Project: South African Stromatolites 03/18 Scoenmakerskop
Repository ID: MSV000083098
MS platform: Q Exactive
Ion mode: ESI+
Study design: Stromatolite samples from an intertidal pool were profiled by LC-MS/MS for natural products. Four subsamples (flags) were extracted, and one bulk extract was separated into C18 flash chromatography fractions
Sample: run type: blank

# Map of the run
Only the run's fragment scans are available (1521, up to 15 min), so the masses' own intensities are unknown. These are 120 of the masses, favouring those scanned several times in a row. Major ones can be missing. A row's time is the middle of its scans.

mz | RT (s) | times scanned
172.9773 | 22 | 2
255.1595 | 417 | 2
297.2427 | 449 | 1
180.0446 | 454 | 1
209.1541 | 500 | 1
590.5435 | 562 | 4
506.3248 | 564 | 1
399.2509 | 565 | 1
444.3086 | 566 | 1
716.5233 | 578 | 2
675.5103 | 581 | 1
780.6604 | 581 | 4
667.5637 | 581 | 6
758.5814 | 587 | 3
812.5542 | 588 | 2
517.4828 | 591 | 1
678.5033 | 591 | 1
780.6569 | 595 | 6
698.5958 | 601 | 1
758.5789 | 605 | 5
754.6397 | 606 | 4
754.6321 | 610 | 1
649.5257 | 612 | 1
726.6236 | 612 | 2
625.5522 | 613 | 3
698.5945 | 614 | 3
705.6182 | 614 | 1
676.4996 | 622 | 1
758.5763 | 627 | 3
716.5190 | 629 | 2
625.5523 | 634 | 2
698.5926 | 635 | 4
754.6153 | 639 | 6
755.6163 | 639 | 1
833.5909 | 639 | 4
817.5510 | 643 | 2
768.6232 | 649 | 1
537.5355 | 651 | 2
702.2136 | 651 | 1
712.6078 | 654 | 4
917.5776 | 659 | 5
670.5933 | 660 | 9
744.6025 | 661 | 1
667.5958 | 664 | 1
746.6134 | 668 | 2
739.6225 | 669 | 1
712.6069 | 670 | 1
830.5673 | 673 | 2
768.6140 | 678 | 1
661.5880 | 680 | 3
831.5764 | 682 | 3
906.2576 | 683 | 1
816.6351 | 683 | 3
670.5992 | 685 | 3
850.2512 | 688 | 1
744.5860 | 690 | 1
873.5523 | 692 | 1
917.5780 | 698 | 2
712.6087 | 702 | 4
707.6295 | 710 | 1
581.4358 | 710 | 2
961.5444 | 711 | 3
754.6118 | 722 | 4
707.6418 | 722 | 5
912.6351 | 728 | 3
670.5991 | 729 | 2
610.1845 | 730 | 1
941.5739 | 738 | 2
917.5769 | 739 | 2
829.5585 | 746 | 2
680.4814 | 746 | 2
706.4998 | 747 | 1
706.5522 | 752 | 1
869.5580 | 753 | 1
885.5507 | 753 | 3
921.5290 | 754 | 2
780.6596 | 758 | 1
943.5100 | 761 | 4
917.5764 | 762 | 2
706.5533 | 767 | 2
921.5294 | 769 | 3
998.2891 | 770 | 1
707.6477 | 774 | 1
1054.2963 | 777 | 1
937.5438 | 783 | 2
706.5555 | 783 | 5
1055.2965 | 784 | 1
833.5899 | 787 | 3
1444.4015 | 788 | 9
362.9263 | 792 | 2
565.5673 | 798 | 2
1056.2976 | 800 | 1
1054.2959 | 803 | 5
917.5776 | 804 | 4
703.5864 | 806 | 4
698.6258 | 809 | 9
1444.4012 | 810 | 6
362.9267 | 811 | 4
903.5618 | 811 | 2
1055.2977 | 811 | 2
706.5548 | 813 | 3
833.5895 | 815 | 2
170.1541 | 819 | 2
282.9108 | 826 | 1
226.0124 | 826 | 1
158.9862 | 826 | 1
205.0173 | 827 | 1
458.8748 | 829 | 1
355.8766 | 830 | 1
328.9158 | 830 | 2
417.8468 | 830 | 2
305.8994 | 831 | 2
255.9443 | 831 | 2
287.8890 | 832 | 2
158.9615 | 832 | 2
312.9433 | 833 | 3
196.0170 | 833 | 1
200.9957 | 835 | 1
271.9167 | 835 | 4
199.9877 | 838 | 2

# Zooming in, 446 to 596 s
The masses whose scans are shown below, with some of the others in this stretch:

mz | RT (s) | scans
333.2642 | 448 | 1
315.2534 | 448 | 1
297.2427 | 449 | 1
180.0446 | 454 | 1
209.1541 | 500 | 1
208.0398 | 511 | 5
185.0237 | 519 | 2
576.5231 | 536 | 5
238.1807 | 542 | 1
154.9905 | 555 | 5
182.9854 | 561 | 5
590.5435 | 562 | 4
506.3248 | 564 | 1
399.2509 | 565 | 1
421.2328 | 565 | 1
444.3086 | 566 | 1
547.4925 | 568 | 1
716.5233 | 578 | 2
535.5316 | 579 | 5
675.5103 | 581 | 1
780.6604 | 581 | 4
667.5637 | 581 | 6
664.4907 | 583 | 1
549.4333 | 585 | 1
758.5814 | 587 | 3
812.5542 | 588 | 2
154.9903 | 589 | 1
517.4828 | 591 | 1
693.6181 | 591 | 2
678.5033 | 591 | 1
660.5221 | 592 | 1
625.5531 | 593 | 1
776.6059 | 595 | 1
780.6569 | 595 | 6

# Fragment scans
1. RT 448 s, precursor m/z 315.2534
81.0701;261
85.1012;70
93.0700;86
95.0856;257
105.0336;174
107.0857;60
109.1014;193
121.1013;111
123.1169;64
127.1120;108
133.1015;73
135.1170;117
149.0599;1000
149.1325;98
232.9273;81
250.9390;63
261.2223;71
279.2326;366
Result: Tentative: FA 18:1;O2 (C18H34O4, [M+H]+). Only the carbons, unsaturation and extra oxygens of the chain are known. (fatty acid).
Annotated peaks: 81.0701 C6H9+; 85.1012 C6H13+; 93.0700 C7H9+; 95.0856 C7H11+; 105.0336 C7H5O+; 107.0857 C8H11+; 109.1014 C8H13+; 121.1013 C9H13+; 123.1169 C9H15+ (loss of C9H20O4); 133.1015 C10H13+; 135.1170 C10H15+; 149.1325 C11H17+; 261.2223 C18H29O+ (loss of 3 H2O); 279.2326 C18H31O2+ (loss of 2 H2O)

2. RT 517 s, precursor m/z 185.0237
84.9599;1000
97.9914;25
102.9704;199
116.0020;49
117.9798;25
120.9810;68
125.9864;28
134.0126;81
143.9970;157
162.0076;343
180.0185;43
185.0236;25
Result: Reads as calcium adduct ion (CaC5H9N2O3+). Confidence 0.93.

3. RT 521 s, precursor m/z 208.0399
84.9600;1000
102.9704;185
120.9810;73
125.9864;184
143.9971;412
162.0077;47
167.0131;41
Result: Reads as inorganic or metal-containing ion. Confidence 0.80.

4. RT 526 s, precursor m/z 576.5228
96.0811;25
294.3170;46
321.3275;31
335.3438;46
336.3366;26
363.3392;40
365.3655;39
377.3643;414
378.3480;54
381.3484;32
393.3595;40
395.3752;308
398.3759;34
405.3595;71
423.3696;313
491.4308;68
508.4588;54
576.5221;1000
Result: Neutral losses: C5H8 to 508.4588. Fragments with one fitting formula: 96.0811 C6H10N+.

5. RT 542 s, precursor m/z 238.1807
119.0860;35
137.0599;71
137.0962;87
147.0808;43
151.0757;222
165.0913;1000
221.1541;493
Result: The ion is C14H24NO2+. Confidence 1.00.
Annotated peaks: 137.0599 C8H9O2+ (loss of C6H15N); 137.0962 C9H13O+ (loss of C5H11NO); 151.0757 C9H11O2+ (loss of C5H13N); 165.0913 C10H13O2+ (loss of C4H11N); 221.1541 C14H21O2+ (loss of NH3)

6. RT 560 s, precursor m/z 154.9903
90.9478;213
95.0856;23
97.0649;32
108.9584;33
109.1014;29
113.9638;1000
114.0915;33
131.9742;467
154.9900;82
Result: Reads as iron adduct ion (FeC4H7N2O+). Confidence 0.92.

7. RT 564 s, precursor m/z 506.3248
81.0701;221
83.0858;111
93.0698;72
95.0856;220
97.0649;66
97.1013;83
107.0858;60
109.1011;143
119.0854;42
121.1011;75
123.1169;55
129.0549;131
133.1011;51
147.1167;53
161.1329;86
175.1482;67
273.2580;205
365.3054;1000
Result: lysophosphatidylethanolamine; LPE 20:2; C25H48NO7P; [M+H]+. Double-bond position and branching are not determined.
Annotated peaks: 81.0701 C6H9+; 83.0858 C6H11+; 93.0698 C7H9+; 95.0856 C7H11+; 97.0649 C6H9O+; 97.1013 C7H13+; 107.0858 C8H11+; 109.1011 C8H13+; 119.0854 C9H11+; 121.1011 C9H13+; 123.1169 C9H15+; 129.0549 C6H9O3+; 133.1011 C10H13+; 147.1167 C11H15+; 161.1329 C12H17+; 175.1482 C13H19+; 273.2580 C20H33+; 365.3054 C23H41O3+ (loss of C2H8NO4P)

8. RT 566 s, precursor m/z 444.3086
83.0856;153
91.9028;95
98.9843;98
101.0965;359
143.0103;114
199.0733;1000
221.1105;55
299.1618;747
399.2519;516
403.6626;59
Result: Ion C20H47NO7P+, likely [M+NH4]+ of C20H43O7P; structure open. Confidence 0.84.
Structure candidates for C20H43O7P [M+NH4]+, most likely first: 10% CCCCCCOCCOP(=O)(OCCOCCCC)OCCOCCCC (in silico); 90% not listed
Annotated peaks: 83.0856 C6H11+; 98.9843 H4O4P+; 101.0965 C6H13O+; 143.0103 C2H8O5P+; 199.0733 C6H16O5P+; 299.1618 C12H28O6P+ (loss of C8H19NO); 399.2519 C18H40O7P+ (loss of C2H7N)

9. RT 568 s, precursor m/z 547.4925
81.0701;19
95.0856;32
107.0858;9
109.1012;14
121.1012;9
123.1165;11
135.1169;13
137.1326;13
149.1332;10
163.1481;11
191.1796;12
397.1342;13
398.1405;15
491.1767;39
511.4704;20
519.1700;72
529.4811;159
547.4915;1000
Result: Neutral losses: H2O to 529.4811, 2 H2O to 511.4704. Fragments with one fitting formula: 149.1332 C11H17+, 107.0858 C8H11+.

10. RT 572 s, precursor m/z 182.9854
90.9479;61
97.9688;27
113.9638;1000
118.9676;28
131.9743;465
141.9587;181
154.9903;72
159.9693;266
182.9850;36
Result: Reads as inorganic or metal-containing ion. Confidence 0.80.

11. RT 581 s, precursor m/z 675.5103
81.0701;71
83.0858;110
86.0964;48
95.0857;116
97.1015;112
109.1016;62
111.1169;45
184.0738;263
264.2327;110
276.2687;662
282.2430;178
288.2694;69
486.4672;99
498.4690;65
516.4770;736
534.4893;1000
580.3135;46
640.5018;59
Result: The ion is C36H72N2O7P+. Confidence 0.92. Class: Organic phosphoric acids and derivatives.
Annotated peaks: 81.0701 C6H9+; 83.0858 C6H11+; 86.0964 C5H12N+; 95.0857 C7H11+; 97.1015 C7H13+; 109.1016 C8H13+; 111.1169 C8H15+; 184.0738 C5H15NO4P+; 264.2327 C17H30NO+; 276.2687 C19H34N+; 282.2430 C17H32NO2+; 288.2694 C20H34N+; 486.4672 C33H60NO+; 498.4690 C34H60NO+; 516.4770 C34H62NO2+; 534.4893 C34H64NO3+ (loss of C2H8NO4P)

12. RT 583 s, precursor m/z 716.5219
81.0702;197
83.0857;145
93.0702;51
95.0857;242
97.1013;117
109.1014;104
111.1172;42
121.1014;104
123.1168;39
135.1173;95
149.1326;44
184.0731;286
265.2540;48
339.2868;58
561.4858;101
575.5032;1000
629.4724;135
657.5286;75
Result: The ion is C39H75NO8P+. Confidence 1.00. Class: Glycerophospholipids.
Annotated peaks: 81.0702 C6H9+; 83.0857 C6H11+; 93.0702 C7H9+; 95.0857 C7H11+; 97.1013 C7H13+; 109.1014 C8H13+; 111.1172 C8H15+; 121.1014 C9H13+; 135.1173 C10H15+; 149.1326 C11H17+; 184.0731 C5H15NO4P+; 265.2540 C18H33O+; 339.2868 C21H39O3+; 575.5032 C37H67O4+ (loss of C2H8NO4P)

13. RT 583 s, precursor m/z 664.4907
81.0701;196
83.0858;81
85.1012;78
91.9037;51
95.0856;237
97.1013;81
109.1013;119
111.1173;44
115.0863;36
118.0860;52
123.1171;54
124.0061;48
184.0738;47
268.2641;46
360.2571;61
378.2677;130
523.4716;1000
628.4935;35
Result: phosphatidylethanolamine; PE 30:0; C35H70NO8P; [M+H]+. Only the total of carbons and double bonds is known.
Annotated peaks: 81.0701 C6H9+; 83.0858 C6H11+; 85.1012 C6H13+; 95.0856 C7H11+; 97.1013 C7H13+; 109.1013 C8H13+; 111.1173 C8H15+; 118.0860 C5H12NO2+; 123.1171 C9H15+; 268.2641 C17H34NO+; 523.4716 C33H63O4+ (loss of C2H8NO4P)

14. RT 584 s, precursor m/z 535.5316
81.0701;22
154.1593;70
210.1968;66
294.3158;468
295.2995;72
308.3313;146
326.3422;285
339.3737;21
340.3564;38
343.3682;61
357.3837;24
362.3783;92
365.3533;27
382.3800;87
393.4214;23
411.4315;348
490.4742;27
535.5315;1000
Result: Best ion formula, uncertain: C33H67N4O+. Confidence 0.56.
Annotated peaks: 81.0701 C6H9+; 154.1593 C10H20N+; 210.1968 C12H24N3+; 294.3158 C20H40N+; 295.2995 C20H39O+; 308.3313 C21H42N+; 326.3422 C21H44NO+; 339.3737 C22H47N2+ (loss of C11H20N2O); 340.3564 C22H46NO+ (loss of C11H21N3); 343.3682 C21H47N2O+ (loss of C12H20N2); 357.3837 C22H49N2O+ (loss of C11H18N2); 362.3783 C25H48N+ (loss of C8H19N3O); 365.3533 C23H45N2O+ (loss of C10H22N2); 382.3800 C23H48N3O+ (loss of C10H19N); 393.4214 C26H53N2+ (loss of C7H14N2O); 411.4315 C26H55N2O+ (loss of C7H12N2); 490.4742 C31H60N3O+ (loss of C2H7N); 535.5315 C33H67N4O+ (precursor)

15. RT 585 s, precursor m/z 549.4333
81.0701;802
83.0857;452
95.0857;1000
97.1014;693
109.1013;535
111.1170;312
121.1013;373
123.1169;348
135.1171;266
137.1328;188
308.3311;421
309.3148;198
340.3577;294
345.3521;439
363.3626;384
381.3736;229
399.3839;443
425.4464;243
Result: Ion C30H61O8+, likely [M+H]+ of C30H60O8; structure open. Confidence 0.95.
Annotated peaks: 81.0701 C6H9+; 83.0857 C6H11+; 95.0857 C7H11+; 97.1014 C7H13+; 109.1013 C8H13+; 111.1170 C8H15+; 121.1013 C9H13+; 123.1169 C9H15+; 135.1171 C10H15+; 137.1328 C10H17+; 309.3148 C21H41O+; 381.3736 C25H49O2+ (loss of C5H12O6); 399.3839 C25H51O3+ (loss of C5H10O5)

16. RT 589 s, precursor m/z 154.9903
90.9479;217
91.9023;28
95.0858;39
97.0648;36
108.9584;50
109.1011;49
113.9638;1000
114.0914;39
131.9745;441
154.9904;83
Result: Reads as iron adduct ion (FeC4H7N2O+). Confidence 0.92.

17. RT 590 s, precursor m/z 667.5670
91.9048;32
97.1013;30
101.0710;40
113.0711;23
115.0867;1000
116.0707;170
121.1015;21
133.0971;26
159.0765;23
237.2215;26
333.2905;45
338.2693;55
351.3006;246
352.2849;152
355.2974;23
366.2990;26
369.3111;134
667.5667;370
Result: Fragments with one fitting formula: 116.0707 C5H10NO2+, 115.0867 C5H11N2O+.

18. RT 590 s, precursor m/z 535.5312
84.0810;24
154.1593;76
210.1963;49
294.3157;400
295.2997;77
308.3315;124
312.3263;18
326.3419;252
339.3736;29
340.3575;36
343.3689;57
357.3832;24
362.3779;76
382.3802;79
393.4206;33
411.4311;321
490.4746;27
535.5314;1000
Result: Best ion formula, uncertain: C33H67N4O+. Confidence 0.56.
Annotated peaks: 84.0810 C5H10N+; 154.1593 C10H20N+; 210.1963 C12H24N3+; 294.3157 C20H40N+; 295.2997 C20H39O+; 308.3315 C21H42N+; 312.3263 C20H42NO+; 326.3419 C21H44NO+; 339.3736 C22H47N2+ (loss of C11H20N2O); 340.3575 C22H46NO+ (loss of C11H21N3); 343.3689 C21H47N2O+ (loss of C12H20N2); 357.3832 C22H49N2O+ (loss of C11H18N2); 362.3779 C25H48N+ (loss of C8H19N3O); 382.3802 C23H48N3O+ (loss of C10H19N); 393.4206 C26H53N2+ (loss of C7H14N2O); 411.4311 C26H55N2O+ (loss of C7H12N2); 490.4746 C31H60N3O+ (loss of C2H7N); 535.5314 C33H67N4O+ (precursor)

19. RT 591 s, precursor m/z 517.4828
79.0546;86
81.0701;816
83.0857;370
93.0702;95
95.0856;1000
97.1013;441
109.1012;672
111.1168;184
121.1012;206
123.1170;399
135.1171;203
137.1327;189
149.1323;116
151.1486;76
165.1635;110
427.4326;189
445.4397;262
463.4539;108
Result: Ion C31H65O5+, likely [M+H]+ of C31H64O5; structure open. Confidence 0.97. Class: Fatty Acyls.
Annotated peaks: 79.0546 C6H7+; 81.0701 C6H9+; 83.0857 C6H11+; 93.0702 C7H9+; 95.0856 C7H11+; 97.1013 C7H13+; 109.1012 C8H13+; 111.1168 C8H15+; 121.1012 C9H13+; 123.1170 C9H15+; 135.1171 C10H15+; 137.1327 C10H17+; 149.1323 C11H17+; 151.1486 C11H19+; 165.1635 C12H21+; 427.4326 C31H55+; 445.4397 C31H57O+; 463.4539 C31H59O2+ (loss of 3 H2O)

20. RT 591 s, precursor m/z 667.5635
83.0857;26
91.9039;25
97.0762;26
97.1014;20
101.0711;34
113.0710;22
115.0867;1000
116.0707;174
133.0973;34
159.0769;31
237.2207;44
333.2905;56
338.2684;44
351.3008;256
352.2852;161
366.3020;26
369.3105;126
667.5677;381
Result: Fragments with one fitting formula: 116.0707 C5H10NO2+, 115.0867 C5H11N2O+.

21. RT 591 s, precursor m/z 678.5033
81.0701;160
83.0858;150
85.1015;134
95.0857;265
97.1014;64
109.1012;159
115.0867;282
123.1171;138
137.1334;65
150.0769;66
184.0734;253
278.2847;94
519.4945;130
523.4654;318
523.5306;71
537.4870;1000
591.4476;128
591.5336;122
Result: Best ion formula, uncertain: C36H73NO8P+. Confidence 0.80. Class: Glycerophospholipids.
Annotated peaks: 81.0701 C6H9+; 83.0858 C6H11+; 85.1015 C6H13+; 95.0857 C7H11+; 97.1014 C7H13+; 109.1012 C8H13+; 123.1171 C9H15+; 137.1334 C10H17+; 150.0769 C5H12NO4+; 184.0734 C5H15NO4P+; 278.2847 C19H36N+; 519.4945 C31H68O3P+ (loss of C5H5NO5); 537.4870 C34H65O4+ (loss of C2H8NO4P)

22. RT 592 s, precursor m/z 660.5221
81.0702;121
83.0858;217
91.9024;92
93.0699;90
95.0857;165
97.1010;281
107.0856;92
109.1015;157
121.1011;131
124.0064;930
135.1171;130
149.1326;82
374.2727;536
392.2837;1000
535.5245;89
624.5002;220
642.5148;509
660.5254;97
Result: Best ion formula, uncertain: C37H74NO6S+. Confidence 0.51.
Structure candidates for C37H73NO6S [M+H]+, most likely first: 9% CCCCCCCCCCCCCCCC=CC(O)C(CS(=O)(=O)O)NC(=O)C(O)CCCCCCCCCCCCCCC; 4% CC(C)CCCCCCCCCCCCC=CC(O)C(CS(=O)(=O)O)NC(=O)CC(O)CCCCCCCCCCCC(C)C (in silico); 87% not listed
Annotated peaks: 81.0702 C6H9+; 83.0858 C6H11+; 93.0699 C7H9+; 95.0857 C7H11+; 97.1010 C7H13+; 107.0856 C8H11+; 109.1015 C8H13+; 121.1011 C9H13+; 124.0064 C2H6NO3S+; 135.1171 C10H15+; 149.1326 C11H17+; 374.2727 C20H40NO3S+; 392.2837 C20H42NO4S+; 535.5245 C36H71S+ (loss of CH3NO6); 624.5002 C37H70NO4S+ (loss of 2 H2O); 642.5148 C37H72NO5S+ (loss of H2O); 660.5254 C37H74NO6S+ (precursor)

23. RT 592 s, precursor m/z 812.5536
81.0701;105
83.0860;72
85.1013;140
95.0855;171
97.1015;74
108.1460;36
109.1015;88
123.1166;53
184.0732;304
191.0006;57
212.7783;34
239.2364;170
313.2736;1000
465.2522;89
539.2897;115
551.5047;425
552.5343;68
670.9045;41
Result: Level 3: SQDG 16:0_16:0 | C41H78O12S | [M+NH4]+. Branching and the place of the chain on the backbone are not determined.
Annotated peaks: 81.0701 C6H9+; 83.0860 C6H11+; 85.1013 C6H13+; 95.0855 C7H11+; 97.1015 C7H13+; 109.1015 C8H13+; 123.1166 C9H15+; 191.0006 C6H7O5S+; 239.2364 C16H31O+; 313.2736 C19H37O3+; 465.2522 C22H41O8S+; 539.2897 C25H47O10S+; 551.5047 C35H67O4+; 552.5343 C35H70NO3+

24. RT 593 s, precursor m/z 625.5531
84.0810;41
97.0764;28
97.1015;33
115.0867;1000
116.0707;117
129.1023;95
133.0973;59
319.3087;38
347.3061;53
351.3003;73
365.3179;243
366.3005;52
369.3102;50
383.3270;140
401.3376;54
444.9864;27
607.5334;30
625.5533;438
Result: Ion C37H73N2O5+, likely [M+H]+ of C37H72N2O5; structure open. Confidence 0.98. Class: Carboxylic acids and derivatives.
Structure candidates for C37H72N2O5 [M+H]+, most likely first: 14% Ornithine-containing lipid, CC(C)CCCCCCCCCCCC(=O)OC(CCCCCCCCCCCC(C)C)CC(=O)NC(CCCN)C(=O)O; 4% CCCCCCCCCCCCCCCC(=O)OC(CCCCCCCC)CCCCCCC(=O)NC(CCCN)C(=O)O; 82% not listed
Annotated peaks: 84.0810 C5H10N+; 115.0867 C5H11N2O+; 116.0707 C5H10NO2+; 129.1023 C6H13N2O+; 133.0973 C5H13N2O2+; 351.3003 C21H39N2O2+; 365.3179 C22H41N2O2+; 366.3005 C22H40NO3+; 369.3102 C21H41N2O3+; 383.3270 C22H43N2O3+; 401.3376 C22H45N2O4+; 625.5533 C37H73N2O5+ (precursor)

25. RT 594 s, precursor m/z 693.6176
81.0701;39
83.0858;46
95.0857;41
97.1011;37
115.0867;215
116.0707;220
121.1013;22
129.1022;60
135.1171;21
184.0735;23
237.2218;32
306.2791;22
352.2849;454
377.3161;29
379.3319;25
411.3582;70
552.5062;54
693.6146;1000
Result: Ion C42H81N2O5+, likely [M+H]+ of C42H80N2O5; structure open. Confidence 0.82. Class: Carboxylic acids and derivatives. A better scan would help confirm this.
Structure candidates for C42H80N2O5 [M+H]+, most likely first: 12% CCCCCCCCC=CCCCCCCCC(=O)OC(CCCCCCCCCC)CCCCCCCC(=O)NC(CCCN)C(=O)O; 5% CCCCCCCCC=CCCCCCCCC(=O)OC(CCCCCCCCCCCCCCCC)CC(=O)NC(CCCN)C(=O)O (in silico); 4% CCCCCCCCCCCCCCCC(CC(=O)NC(CCCN)C(=O)O)OC(=O)CCCCCCCCCC1CC1CCCCCC; 79% not listed
Annotated peaks: 81.0701 C6H9+; 83.0858 C6H11+; 95.0857 C7H11+; 97.1011 C7H13+; 115.0867 C5H11N2O+; 116.0707 C5H10NO2+; 121.1013 C9H13+; 129.1022 C6H13N2O+; 135.1171 C10H15+; 237.2218 C16H29O+; 306.2791 C20H36NO+; 352.2849 C21H38NO3+; 377.3161 C23H41N2O2+; 379.3319 C23H43N2O2+; 411.3582 C24H47N2O3+; 693.6146 C42H81N2O5+ (precursor)

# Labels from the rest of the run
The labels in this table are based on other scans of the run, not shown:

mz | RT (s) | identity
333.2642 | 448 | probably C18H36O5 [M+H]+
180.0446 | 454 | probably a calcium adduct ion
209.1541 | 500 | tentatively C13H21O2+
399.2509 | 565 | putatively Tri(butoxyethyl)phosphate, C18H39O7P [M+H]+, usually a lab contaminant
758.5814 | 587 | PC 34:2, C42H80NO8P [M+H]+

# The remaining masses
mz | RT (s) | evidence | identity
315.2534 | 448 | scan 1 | tentatively FA 18:1;O2 or an isomer, C18H34O4 [M+H]+
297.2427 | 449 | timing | probably [M+H-H2O]+ of the molecule that gives 315.2534 (tentatively FA 18:1;O2 or an isomer)
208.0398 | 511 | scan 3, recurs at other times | probably an inorganic or metal-containing ion (perhaps background, or a peak's tail)
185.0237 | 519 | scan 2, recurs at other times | probably a calcium adduct ion (perhaps background, or a peak's tail)
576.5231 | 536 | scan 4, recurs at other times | no label (perhaps background, or a peak's tail)
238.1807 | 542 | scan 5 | C14H24NO2+
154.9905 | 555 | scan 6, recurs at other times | probably an iron adduct ion (perhaps background, or a peak's tail)
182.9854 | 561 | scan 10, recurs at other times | probably an inorganic or metal-containing ion (perhaps background, or a peak's tail)
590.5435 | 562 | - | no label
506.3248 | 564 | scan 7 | LPE 20:2, C25H48NO7P [M+H]+
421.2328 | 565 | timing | probably [M+Na]+ of the molecule that gives 399.2509 (putatively Tri(butoxyethyl)phosphate), usually a lab contaminant
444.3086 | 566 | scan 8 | probably C20H43O7P [M+NH4]+
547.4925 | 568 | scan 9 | no label
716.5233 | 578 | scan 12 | C39H75NO8P+
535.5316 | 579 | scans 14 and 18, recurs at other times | tentatively C33H67N4O+ (perhaps background, or a peak's tail)
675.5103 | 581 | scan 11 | C36H72N2O7P+
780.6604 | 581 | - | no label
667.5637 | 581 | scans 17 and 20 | no label
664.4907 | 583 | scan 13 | PE 30:0, C35H70NO8P [M+H]+
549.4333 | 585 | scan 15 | probably C30H60O8 [M+H]+
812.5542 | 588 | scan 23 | SQDG 16:0_16:0, C41H78O12S [M+NH4]+
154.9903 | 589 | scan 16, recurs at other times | probably an iron adduct ion (perhaps background, or a peak's tail)
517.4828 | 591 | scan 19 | probably C31H64O5 [M+H]+
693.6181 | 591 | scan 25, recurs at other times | probably C42H80N2O5 [M+H]+ (perhaps background, or a peak's tail)
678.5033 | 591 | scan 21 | tentatively C36H73NO8P+
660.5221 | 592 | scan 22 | tentatively C37H74NO6S+
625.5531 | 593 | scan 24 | probably C37H72N2O5 [M+H]+
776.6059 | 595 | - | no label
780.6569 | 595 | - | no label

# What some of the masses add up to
- At 448 s, 2 masses probably come from one molecule, tentatively FA 18:1;O2 or an isomer (C18H34O4): 315.2534 [M+H]+ and 297.2427 [M+H-H2O]+.
- At 565 s, 2 masses probably come from one molecule, putatively Tri(butoxyethyl)phosphate (C18H39O7P), usually a lab contaminant: 399.2509 [M+H]+ and 421.2328 [M+Na]+.